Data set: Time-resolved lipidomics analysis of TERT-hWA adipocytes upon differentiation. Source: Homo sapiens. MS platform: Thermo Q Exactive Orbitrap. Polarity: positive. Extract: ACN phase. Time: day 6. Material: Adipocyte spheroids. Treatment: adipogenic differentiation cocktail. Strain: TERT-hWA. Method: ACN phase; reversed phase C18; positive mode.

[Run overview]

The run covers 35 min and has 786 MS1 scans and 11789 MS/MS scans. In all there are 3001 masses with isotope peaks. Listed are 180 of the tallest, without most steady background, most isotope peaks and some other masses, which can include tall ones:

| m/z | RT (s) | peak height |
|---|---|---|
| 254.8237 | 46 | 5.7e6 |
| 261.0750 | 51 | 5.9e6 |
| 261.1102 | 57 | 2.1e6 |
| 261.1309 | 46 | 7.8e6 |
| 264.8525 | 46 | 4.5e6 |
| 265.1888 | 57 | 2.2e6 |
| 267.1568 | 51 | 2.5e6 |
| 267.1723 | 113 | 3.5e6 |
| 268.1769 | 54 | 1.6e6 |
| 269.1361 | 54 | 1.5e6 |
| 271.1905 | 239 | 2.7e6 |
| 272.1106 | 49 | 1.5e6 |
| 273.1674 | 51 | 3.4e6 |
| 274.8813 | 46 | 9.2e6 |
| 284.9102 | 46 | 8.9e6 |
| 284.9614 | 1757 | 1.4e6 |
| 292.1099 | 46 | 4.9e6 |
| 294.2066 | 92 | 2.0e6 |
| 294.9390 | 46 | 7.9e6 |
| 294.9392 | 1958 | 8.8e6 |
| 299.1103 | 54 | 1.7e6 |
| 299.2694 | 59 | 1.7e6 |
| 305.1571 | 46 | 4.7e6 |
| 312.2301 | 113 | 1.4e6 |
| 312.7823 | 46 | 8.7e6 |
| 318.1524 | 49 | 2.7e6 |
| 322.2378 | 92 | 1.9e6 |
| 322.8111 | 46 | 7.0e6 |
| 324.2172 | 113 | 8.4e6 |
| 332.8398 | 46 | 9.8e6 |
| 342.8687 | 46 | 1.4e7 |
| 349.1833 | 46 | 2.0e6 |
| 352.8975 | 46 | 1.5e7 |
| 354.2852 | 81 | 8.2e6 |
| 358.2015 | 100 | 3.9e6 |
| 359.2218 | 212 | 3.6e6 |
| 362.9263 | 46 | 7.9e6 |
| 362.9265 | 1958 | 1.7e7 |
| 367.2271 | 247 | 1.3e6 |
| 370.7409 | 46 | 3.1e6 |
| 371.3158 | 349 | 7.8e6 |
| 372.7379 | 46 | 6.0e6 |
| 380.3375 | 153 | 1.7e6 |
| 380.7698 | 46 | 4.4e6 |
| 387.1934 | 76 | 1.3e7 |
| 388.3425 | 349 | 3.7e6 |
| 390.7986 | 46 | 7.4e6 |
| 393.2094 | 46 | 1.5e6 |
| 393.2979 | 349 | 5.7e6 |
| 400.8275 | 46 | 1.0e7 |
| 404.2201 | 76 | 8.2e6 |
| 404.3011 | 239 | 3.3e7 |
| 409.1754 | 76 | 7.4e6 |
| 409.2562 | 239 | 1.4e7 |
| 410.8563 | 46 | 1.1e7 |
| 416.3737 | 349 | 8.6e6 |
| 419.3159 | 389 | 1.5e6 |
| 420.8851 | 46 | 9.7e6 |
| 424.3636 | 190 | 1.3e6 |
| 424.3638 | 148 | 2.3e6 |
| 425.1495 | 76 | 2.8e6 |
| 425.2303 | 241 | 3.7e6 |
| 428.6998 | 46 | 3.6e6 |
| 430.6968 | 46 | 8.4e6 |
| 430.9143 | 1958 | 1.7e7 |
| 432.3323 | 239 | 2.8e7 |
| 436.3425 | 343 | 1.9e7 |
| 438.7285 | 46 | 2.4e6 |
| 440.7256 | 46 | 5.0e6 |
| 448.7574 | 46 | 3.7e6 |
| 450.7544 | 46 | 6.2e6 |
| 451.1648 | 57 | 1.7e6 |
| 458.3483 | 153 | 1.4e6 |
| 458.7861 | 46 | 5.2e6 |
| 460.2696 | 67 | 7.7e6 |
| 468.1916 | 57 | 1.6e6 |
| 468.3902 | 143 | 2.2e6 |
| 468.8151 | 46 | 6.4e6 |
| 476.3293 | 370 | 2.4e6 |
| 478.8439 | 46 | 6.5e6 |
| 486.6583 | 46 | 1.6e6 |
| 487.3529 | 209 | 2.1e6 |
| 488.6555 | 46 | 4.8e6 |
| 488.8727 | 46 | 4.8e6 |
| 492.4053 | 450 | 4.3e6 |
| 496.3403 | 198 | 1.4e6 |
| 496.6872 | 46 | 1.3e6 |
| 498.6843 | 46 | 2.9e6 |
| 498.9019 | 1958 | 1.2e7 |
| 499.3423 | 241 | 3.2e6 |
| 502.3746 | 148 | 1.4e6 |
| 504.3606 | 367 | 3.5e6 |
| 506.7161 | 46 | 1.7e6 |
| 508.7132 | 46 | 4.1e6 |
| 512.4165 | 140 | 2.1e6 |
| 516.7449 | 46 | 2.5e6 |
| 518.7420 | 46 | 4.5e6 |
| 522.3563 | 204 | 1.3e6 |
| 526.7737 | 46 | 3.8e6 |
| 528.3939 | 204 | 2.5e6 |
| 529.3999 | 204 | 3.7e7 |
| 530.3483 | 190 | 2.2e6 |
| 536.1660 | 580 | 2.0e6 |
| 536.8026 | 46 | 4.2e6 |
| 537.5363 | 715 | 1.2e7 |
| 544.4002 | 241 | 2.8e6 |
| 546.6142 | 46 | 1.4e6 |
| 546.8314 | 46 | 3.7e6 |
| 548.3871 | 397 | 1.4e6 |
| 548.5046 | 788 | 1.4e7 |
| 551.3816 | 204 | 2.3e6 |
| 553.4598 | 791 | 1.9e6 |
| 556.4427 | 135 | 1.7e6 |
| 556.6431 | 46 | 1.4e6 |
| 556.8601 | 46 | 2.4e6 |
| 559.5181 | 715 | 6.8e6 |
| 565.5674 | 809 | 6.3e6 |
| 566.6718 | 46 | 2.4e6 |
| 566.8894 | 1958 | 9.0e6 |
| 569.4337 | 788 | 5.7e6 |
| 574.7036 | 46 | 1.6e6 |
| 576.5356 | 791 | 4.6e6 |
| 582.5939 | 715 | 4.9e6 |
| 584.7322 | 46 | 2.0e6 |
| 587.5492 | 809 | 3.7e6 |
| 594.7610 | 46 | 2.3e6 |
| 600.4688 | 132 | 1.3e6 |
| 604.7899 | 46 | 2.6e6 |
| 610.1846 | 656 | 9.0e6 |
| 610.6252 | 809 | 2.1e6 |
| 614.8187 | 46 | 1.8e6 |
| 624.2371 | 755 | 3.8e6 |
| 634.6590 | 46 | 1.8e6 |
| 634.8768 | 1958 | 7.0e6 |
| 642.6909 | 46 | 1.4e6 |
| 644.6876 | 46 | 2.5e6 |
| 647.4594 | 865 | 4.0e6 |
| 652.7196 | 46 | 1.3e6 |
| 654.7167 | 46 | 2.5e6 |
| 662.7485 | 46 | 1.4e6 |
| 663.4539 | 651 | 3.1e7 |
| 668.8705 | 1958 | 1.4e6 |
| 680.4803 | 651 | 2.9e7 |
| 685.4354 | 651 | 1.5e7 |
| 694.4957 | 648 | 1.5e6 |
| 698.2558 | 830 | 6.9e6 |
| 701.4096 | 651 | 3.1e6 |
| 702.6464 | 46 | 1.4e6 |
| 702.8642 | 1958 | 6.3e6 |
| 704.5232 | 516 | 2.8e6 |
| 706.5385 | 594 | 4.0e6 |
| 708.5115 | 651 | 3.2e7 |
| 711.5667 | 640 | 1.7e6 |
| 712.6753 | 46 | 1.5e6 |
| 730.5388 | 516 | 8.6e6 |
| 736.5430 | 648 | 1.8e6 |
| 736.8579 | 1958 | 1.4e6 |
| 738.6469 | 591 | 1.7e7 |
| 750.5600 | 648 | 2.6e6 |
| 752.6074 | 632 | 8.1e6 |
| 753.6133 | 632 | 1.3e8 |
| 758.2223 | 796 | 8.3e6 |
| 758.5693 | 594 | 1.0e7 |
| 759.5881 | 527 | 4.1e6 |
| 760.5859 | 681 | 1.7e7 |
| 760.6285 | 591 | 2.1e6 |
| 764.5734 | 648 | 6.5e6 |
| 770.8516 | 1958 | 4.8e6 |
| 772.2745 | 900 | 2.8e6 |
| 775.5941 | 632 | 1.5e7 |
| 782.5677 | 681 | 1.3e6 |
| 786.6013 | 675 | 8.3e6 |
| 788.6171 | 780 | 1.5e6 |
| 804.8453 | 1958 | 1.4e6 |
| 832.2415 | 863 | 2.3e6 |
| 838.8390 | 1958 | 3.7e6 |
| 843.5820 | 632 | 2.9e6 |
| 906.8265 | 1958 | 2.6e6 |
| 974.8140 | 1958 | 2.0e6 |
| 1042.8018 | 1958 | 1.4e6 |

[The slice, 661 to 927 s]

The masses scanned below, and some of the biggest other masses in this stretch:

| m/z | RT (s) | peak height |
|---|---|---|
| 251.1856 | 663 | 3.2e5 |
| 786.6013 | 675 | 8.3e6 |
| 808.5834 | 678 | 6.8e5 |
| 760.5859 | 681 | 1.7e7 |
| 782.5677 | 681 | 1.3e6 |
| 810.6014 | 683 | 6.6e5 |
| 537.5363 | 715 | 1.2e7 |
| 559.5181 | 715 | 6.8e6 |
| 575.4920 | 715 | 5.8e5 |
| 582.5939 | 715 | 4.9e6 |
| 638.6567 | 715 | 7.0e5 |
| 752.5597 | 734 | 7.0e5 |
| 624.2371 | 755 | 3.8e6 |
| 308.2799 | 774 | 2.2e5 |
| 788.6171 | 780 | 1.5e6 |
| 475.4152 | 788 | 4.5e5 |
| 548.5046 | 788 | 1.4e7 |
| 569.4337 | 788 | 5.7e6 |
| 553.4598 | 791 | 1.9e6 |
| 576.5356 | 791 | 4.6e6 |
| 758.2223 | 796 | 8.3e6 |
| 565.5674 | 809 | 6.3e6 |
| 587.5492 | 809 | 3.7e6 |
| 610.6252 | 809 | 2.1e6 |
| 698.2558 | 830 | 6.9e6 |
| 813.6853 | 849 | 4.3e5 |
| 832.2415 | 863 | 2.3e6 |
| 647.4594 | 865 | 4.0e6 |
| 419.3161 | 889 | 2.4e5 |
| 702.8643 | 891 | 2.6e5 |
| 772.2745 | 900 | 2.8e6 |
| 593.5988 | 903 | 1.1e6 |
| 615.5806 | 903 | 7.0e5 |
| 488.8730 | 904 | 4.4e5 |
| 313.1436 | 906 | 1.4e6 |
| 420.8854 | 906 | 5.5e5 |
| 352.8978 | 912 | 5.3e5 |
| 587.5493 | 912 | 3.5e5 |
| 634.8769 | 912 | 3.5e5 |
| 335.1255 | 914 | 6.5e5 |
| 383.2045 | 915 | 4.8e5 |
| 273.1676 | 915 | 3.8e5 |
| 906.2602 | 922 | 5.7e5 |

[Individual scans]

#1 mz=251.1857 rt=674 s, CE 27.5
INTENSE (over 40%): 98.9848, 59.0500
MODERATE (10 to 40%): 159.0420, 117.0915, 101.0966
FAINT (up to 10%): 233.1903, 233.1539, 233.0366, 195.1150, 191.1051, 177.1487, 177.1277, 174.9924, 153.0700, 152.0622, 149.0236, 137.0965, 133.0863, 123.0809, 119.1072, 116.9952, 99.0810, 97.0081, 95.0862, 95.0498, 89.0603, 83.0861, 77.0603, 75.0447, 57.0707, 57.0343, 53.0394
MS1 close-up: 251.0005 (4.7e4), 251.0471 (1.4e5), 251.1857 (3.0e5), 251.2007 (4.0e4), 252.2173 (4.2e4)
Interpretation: Likely formula C12H26O5 ([M+H]+, ion C12H27O5+). (p = 0.98) Class: Organooxygen compounds. The spectrum may be mixed.
Peak assignments: 57.0343 C3H5O+; 59.0500 C3H7O+ loss of C9H20O4; 83.0861 C6H11+; 89.0603 C4H9O2+ loss of C8H18O3; 95.0498 C6H7O+; 101.0966 C6H13O+ loss of C6H14O4; 117.0915 C6H13O2+ loss of C6H14O3
Ranked candidates for C12H26O5 [M+H]+: Tetrapropylene glycol, CC(O)COC(C)COC(C)COC(C)CO: 0.31; 1-[2-[2-(2-hydroxypropoxy)propoxy]propoxy]propan-2-ol, CC(O)COCC(C)OCC(C)OCC(C)O: 0.06; 3-[3-[3-(3-hydroxypropoxy)propoxy]propoxy]propan-1-ol, OCCCOCCCOCCCOCCCO: 0.05; CC(O)COC(C)COCC(C)OCC(C)O: 0.03; none of these: 0.55

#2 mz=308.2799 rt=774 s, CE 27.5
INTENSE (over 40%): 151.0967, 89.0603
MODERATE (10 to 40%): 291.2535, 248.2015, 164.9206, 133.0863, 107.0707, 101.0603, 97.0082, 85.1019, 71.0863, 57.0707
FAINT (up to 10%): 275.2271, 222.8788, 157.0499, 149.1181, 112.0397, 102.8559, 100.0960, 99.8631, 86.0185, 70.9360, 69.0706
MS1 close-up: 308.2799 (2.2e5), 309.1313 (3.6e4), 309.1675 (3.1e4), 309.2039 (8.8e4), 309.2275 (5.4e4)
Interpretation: [M+NH4]+ of C16H34O4; a weak lead is 2-[2-(2-decoxyethoxy)ethoxy]ethanol, CCCCCCCCCCOCCOCCOCCO or something close to it. (p = 0.51). Class: Organooxygen compounds.
Peak assignments: 57.0707 C4H9+; 69.0706 C5H9+; 71.0863 C5H11+; 85.1019 C6H13+; 101.0603 C5H9O2+; 107.0707 C4H11O3+; 149.1181 C7H17O3+ loss of C9H21NO; 151.0967 C6H15O4+ loss of C10H23N; 291.2535 C16H35O4+ loss of NH3
Ranked candidates for C16H34O4 [M+NH4]+: 2-[2-(2-decoxyethoxy)ethoxy]ethanol, CCCCCCCCCCOCCOCCOCCO: 0.39; 2-[2-(2-decan-2-yloxyethoxy)ethoxy]ethanol, CCCCCCCCC(C)OCCOCCOCCO: 0.18; none of these: 0.43

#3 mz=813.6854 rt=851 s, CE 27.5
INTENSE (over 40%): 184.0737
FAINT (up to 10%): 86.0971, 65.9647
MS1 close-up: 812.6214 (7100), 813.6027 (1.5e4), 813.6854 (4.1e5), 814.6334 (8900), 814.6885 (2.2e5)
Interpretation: Lipid: SM 42:2;O2 (C47H93N2O6P, [M+H]+).
Peak assignments: 86.0971 C5H12N+; 184.0737 C5H15NO4P+

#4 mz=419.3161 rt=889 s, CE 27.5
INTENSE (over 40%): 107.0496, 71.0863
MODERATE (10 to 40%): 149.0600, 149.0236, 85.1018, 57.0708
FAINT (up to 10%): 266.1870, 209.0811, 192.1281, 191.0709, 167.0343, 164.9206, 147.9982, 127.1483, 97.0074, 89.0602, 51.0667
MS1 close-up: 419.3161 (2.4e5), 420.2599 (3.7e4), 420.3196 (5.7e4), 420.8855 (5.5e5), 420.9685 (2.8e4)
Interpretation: Likely formula C26H42O4 ([M+H]+, ion C26H43O4+). (p = 0.98).
Peak assignments: 57.0708 C4H9+; 71.0863 C5H11+; 85.1018 C6H13+; 107.0496 C7H7O+; 149.0236 C8H5O3+; 149.0600 C9H9O2+; 209.0811 C11H13O4+

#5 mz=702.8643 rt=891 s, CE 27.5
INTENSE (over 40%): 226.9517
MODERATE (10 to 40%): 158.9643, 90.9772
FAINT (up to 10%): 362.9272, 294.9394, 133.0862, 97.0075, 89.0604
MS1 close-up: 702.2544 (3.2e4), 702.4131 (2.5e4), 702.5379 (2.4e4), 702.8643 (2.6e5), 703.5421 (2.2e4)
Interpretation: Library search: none. Formula: undetermined. Low-mass fragments fit 133.0862 C6H13O3+, 89.0604 C4H9O2+.

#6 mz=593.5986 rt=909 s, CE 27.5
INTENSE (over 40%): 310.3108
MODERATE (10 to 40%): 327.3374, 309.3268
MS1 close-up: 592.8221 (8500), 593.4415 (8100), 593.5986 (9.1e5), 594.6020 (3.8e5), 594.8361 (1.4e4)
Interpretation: Likely CCCCCCCCCCCCCCCCCC(=O)NCCNC(=O)CCCCCCCCCCCCCCCCC or a close isomer (C38H76N2O2, [M+H]+). (p = 0.75). Class: Fatty Acyls.
Peak assignments: 309.3268 C20H41N2+; 310.3108 C20H40NO+; 327.3374 C20H43N2O+

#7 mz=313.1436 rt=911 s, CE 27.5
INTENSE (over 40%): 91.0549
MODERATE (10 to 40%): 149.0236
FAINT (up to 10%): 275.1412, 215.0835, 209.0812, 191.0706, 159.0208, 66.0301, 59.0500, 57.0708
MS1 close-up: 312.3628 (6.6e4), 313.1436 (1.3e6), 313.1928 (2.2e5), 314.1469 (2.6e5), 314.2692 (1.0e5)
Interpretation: Likely Benzyl butyl phthalate, CCCCOC(=O)c1ccccc1C(=O)OCc1ccccc1 or a close isomer (C19H20O4, [M+H]+). (p = 0.83). Class: Benzene and substituted derivatives.
Peak assignments: 91.0549 C7H7+; 149.0236 C8H5O3+ loss of C11H16O; 191.0706 C11H11O3+ loss of C8H10O; 209.0812 C11H13O4+ loss of C8H8

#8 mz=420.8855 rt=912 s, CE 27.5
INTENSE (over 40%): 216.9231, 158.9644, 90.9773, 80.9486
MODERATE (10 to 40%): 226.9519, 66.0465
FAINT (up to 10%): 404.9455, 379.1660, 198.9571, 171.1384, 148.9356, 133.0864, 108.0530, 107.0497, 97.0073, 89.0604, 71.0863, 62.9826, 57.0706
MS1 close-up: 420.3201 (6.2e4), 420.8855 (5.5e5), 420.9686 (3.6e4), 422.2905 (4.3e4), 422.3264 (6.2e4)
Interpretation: Reads as inorganic or metal-containing ion. (p = 0.80)

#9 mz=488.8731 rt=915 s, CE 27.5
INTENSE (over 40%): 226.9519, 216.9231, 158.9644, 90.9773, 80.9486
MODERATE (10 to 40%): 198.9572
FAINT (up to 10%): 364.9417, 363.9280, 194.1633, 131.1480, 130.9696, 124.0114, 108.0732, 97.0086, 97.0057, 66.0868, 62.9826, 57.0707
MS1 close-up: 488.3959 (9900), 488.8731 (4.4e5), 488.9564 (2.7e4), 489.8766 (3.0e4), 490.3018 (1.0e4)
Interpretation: Reads as inorganic or metal-containing ion. (p = 0.80)

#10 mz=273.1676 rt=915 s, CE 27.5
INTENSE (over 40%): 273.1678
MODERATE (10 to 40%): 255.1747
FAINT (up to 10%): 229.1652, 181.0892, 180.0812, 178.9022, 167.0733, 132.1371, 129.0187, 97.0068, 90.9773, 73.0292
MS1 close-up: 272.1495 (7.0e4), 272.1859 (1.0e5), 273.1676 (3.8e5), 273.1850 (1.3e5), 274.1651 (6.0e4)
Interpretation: Composition C12H26NaO5+; not identified further. Another ion of the same compound would help confirm this.

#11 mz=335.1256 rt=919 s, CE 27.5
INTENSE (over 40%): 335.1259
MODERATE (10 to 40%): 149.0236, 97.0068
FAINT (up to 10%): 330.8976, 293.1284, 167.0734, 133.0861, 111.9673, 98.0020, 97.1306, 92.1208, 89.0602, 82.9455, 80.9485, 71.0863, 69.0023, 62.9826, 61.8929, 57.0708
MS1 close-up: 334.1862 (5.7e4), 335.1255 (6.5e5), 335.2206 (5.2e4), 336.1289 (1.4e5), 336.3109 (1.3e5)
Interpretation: Composition C19H20NaO4+; not identified further. Another ion of the same compound would help confirm this.

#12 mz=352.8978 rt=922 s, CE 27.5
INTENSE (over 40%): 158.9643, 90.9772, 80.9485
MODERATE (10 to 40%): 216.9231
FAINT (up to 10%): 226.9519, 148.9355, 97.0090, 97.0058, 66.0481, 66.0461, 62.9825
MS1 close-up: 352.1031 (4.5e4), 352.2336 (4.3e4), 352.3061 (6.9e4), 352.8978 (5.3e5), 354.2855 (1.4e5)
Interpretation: Reads as inorganic or metal-containing ion. (p = 0.80)

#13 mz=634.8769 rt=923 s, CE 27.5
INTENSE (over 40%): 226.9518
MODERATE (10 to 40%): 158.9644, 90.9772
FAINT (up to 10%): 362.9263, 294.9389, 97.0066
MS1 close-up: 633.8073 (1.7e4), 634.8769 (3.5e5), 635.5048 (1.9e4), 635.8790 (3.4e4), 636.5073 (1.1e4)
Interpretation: Reads as salt cluster ion. (p = 0.80)

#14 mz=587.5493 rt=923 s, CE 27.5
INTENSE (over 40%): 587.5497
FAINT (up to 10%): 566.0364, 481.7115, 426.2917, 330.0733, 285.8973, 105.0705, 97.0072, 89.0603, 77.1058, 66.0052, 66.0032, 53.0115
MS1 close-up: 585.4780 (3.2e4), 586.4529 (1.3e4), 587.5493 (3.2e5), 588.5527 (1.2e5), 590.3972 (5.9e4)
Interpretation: Composition C36H72N2NaO2+; not identified further. Another ion of the same compound would help confirm this.

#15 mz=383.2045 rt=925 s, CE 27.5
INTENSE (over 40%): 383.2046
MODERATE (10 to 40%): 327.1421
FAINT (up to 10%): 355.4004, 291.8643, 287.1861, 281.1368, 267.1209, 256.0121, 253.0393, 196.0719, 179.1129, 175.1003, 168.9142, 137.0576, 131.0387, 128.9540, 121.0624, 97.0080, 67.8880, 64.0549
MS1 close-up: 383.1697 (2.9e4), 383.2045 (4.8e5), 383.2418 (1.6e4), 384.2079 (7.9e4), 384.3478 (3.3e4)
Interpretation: Likely Tributyl citrate, CCCCOC(=O)CC(O)(CC(=O)OCCCC)C(=O)OCCCC (C18H32O7, [M+Na]+). (p = 0.79). Class: Carboxylic acids and derivatives. This scan alone may not settle the call.
Peak assignments: 121.0624 C6H10NaO+; 137.0576 C6H10NaO2+; 267.1209 C12H20NaO5+ loss of C6H12O2; 281.1368 C13H22NaO5+ loss of C5H10O2; 287.1861 C15H27O5+ loss of C3H5NaO2; 327.1421 C14H24NaO7+ loss of C4H8; 383.2046 C18H32NaO7+ precursor
Ranked candidates for C18H32O7 [M+Na]+: Tributyl citrate, CCCCOC(=O)CC(O)(CC(=O)OCCCC)C(=O)OCCCC: 0.79; tris(2-methylpropyl) 2-hydroxypropane-1,2,3-tricarboxylate, CC(C)COC(=O)CC(O)(CC(=O)OCC(C)C)C(=O)OCC(C)C: 0.06; none of these: 0.15

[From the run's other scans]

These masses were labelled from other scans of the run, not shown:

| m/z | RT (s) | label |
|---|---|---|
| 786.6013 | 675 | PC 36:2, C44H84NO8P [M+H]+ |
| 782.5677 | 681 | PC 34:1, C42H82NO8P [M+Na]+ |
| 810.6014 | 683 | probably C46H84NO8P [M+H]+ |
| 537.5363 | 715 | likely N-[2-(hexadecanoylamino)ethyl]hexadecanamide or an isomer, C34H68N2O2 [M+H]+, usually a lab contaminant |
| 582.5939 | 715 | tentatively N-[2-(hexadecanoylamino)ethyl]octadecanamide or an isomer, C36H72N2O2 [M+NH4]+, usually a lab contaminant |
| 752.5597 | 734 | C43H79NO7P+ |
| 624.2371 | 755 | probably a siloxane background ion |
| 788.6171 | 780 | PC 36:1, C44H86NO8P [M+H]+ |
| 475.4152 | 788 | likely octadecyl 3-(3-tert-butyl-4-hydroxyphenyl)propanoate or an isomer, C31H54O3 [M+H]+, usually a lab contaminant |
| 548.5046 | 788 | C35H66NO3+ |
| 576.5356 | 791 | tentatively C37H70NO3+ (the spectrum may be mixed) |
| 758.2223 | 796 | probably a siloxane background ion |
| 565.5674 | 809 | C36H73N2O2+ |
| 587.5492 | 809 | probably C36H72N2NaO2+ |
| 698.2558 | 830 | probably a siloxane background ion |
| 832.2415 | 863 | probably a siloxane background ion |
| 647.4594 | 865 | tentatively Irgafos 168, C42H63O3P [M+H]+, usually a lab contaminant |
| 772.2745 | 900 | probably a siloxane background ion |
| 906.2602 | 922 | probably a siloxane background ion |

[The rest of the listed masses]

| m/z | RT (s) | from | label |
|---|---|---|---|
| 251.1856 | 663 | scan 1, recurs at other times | probably C12H26O5 [M+H]+ (the spectrum may be mixed) (perhaps background, or a peak's tail) |
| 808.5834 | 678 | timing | probably [M+Na]+ of the molecule that gives 786.6013 (PC 36:2) |
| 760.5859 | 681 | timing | probably [M+H]+ of the molecule that gives 782.5677 (PC 34:1) |
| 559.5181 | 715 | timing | probably [M+Na]+ of the molecule that gives 537.5363 (likely N-[2-(hexadecanoylamino)ethyl]hexadecanamide or an isomer), usually a lab contaminant |
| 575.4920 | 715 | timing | probably [M+K]+ of the molecule that gives 537.5363 (likely N-[2-(hexadecanoylamino)ethyl]hexadecanamide or an isomer), usually a lab contaminant |
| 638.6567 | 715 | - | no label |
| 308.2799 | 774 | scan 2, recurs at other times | tentatively 2-[2-(2-decoxyethoxy)ethoxy]ethanol or an isomer, C16H34O4 [M+NH4]+, usually a lab contaminant (perhaps background, or a peak's tail) |
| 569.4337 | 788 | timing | probably [M+K]+ of the molecule that gives 548.5046 (C35H62O3) |
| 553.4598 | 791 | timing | probably [M+Na]+ of the molecule that gives 548.5046 (C35H62O3) |
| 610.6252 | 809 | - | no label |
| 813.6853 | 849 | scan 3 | SM 42:2;O2, C47H93N2O6P [M+H]+ |
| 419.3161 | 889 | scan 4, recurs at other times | probably C26H42O4 [M+H]+ (perhaps background, or a peak's tail) |
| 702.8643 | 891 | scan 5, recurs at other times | no label (perhaps background, or a peak's tail) |
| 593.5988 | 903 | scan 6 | likely CCCCCCCCCCCCCCCCCC(=O)NCCNC(=O)CCCCCCCCCCCCCCCCC or an isomer, C38H76N2O2 [M+H]+, usually a lab contaminant |
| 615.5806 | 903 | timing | probably [M+Na]+ of the molecule that gives 593.5988 (C38H76N2O2), usually a lab contaminant |
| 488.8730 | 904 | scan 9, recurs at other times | probably an inorganic or metal-containing ion (perhaps background, or a peak's tail) |
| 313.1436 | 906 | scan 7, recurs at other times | likely Benzyl butyl phthalate or an isomer, C19H20O4 [M+H]+, usually a lab contaminant (perhaps background, or a peak's tail) |
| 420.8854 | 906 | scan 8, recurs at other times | probably an inorganic or metal-containing ion (perhaps background, or a peak's tail) |
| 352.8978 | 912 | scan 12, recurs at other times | probably an inorganic or metal-containing ion (perhaps background, or a peak's tail) |
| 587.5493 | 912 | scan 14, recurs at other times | probably C36H72N2NaO2+ (perhaps background, or a peak's tail) |
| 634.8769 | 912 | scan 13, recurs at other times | probably a salt cluster ion (perhaps background, or a peak's tail) |
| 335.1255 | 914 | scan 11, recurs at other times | probably C19H20NaO4+ (perhaps background, or a peak's tail) |
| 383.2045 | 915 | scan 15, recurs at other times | likely Tributyl citrate, C18H32O7 [M+Na]+, usually a lab contaminant (perhaps background, or a peak's tail) |
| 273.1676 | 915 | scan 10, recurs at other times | probably C12H26NaO5+ (perhaps background, or a peak's tail) |

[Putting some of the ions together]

- At 675 s, 2 masses probably come from one molecule, PC 36:2 (C44H84NO8P): 786.6013 [M+H]+ and 808.5834 [M+Na]+.
- At 681 s, 2 masses probably come from one molecule, PC 34:1 (C42H82NO8P): 782.5677 [M+Na]+ and 760.5859 [M+H]+.
- At 715 s, 3 masses probably come from one molecule, likely N-[2-(hexadecanoylamino)ethyl]hexadecanamide or an isomer (C34H68N2O2), usually a lab contaminant: 537.5363 [M+H]+, 559.5181 [M+Na]+ and 575.4920 [M+K]+.
- At 788 s, 3 masses probably come from one molecule, C35H62O3: 548.5046 [M+NH4]+, 553.4598 [M+Na]+ and 569.4337 [M+K]+.
- At 903 s, 2 masses probably come from one molecule, likely CCCCCCCCCCCCCCCCCC(=O)NCCNC(=O)CCCCCCCCCCCCCCCCC or an isomer (C38H76N2O2), usually a lab contaminant: 593.5988 [M+H]+ and 615.5806 [M+Na]+.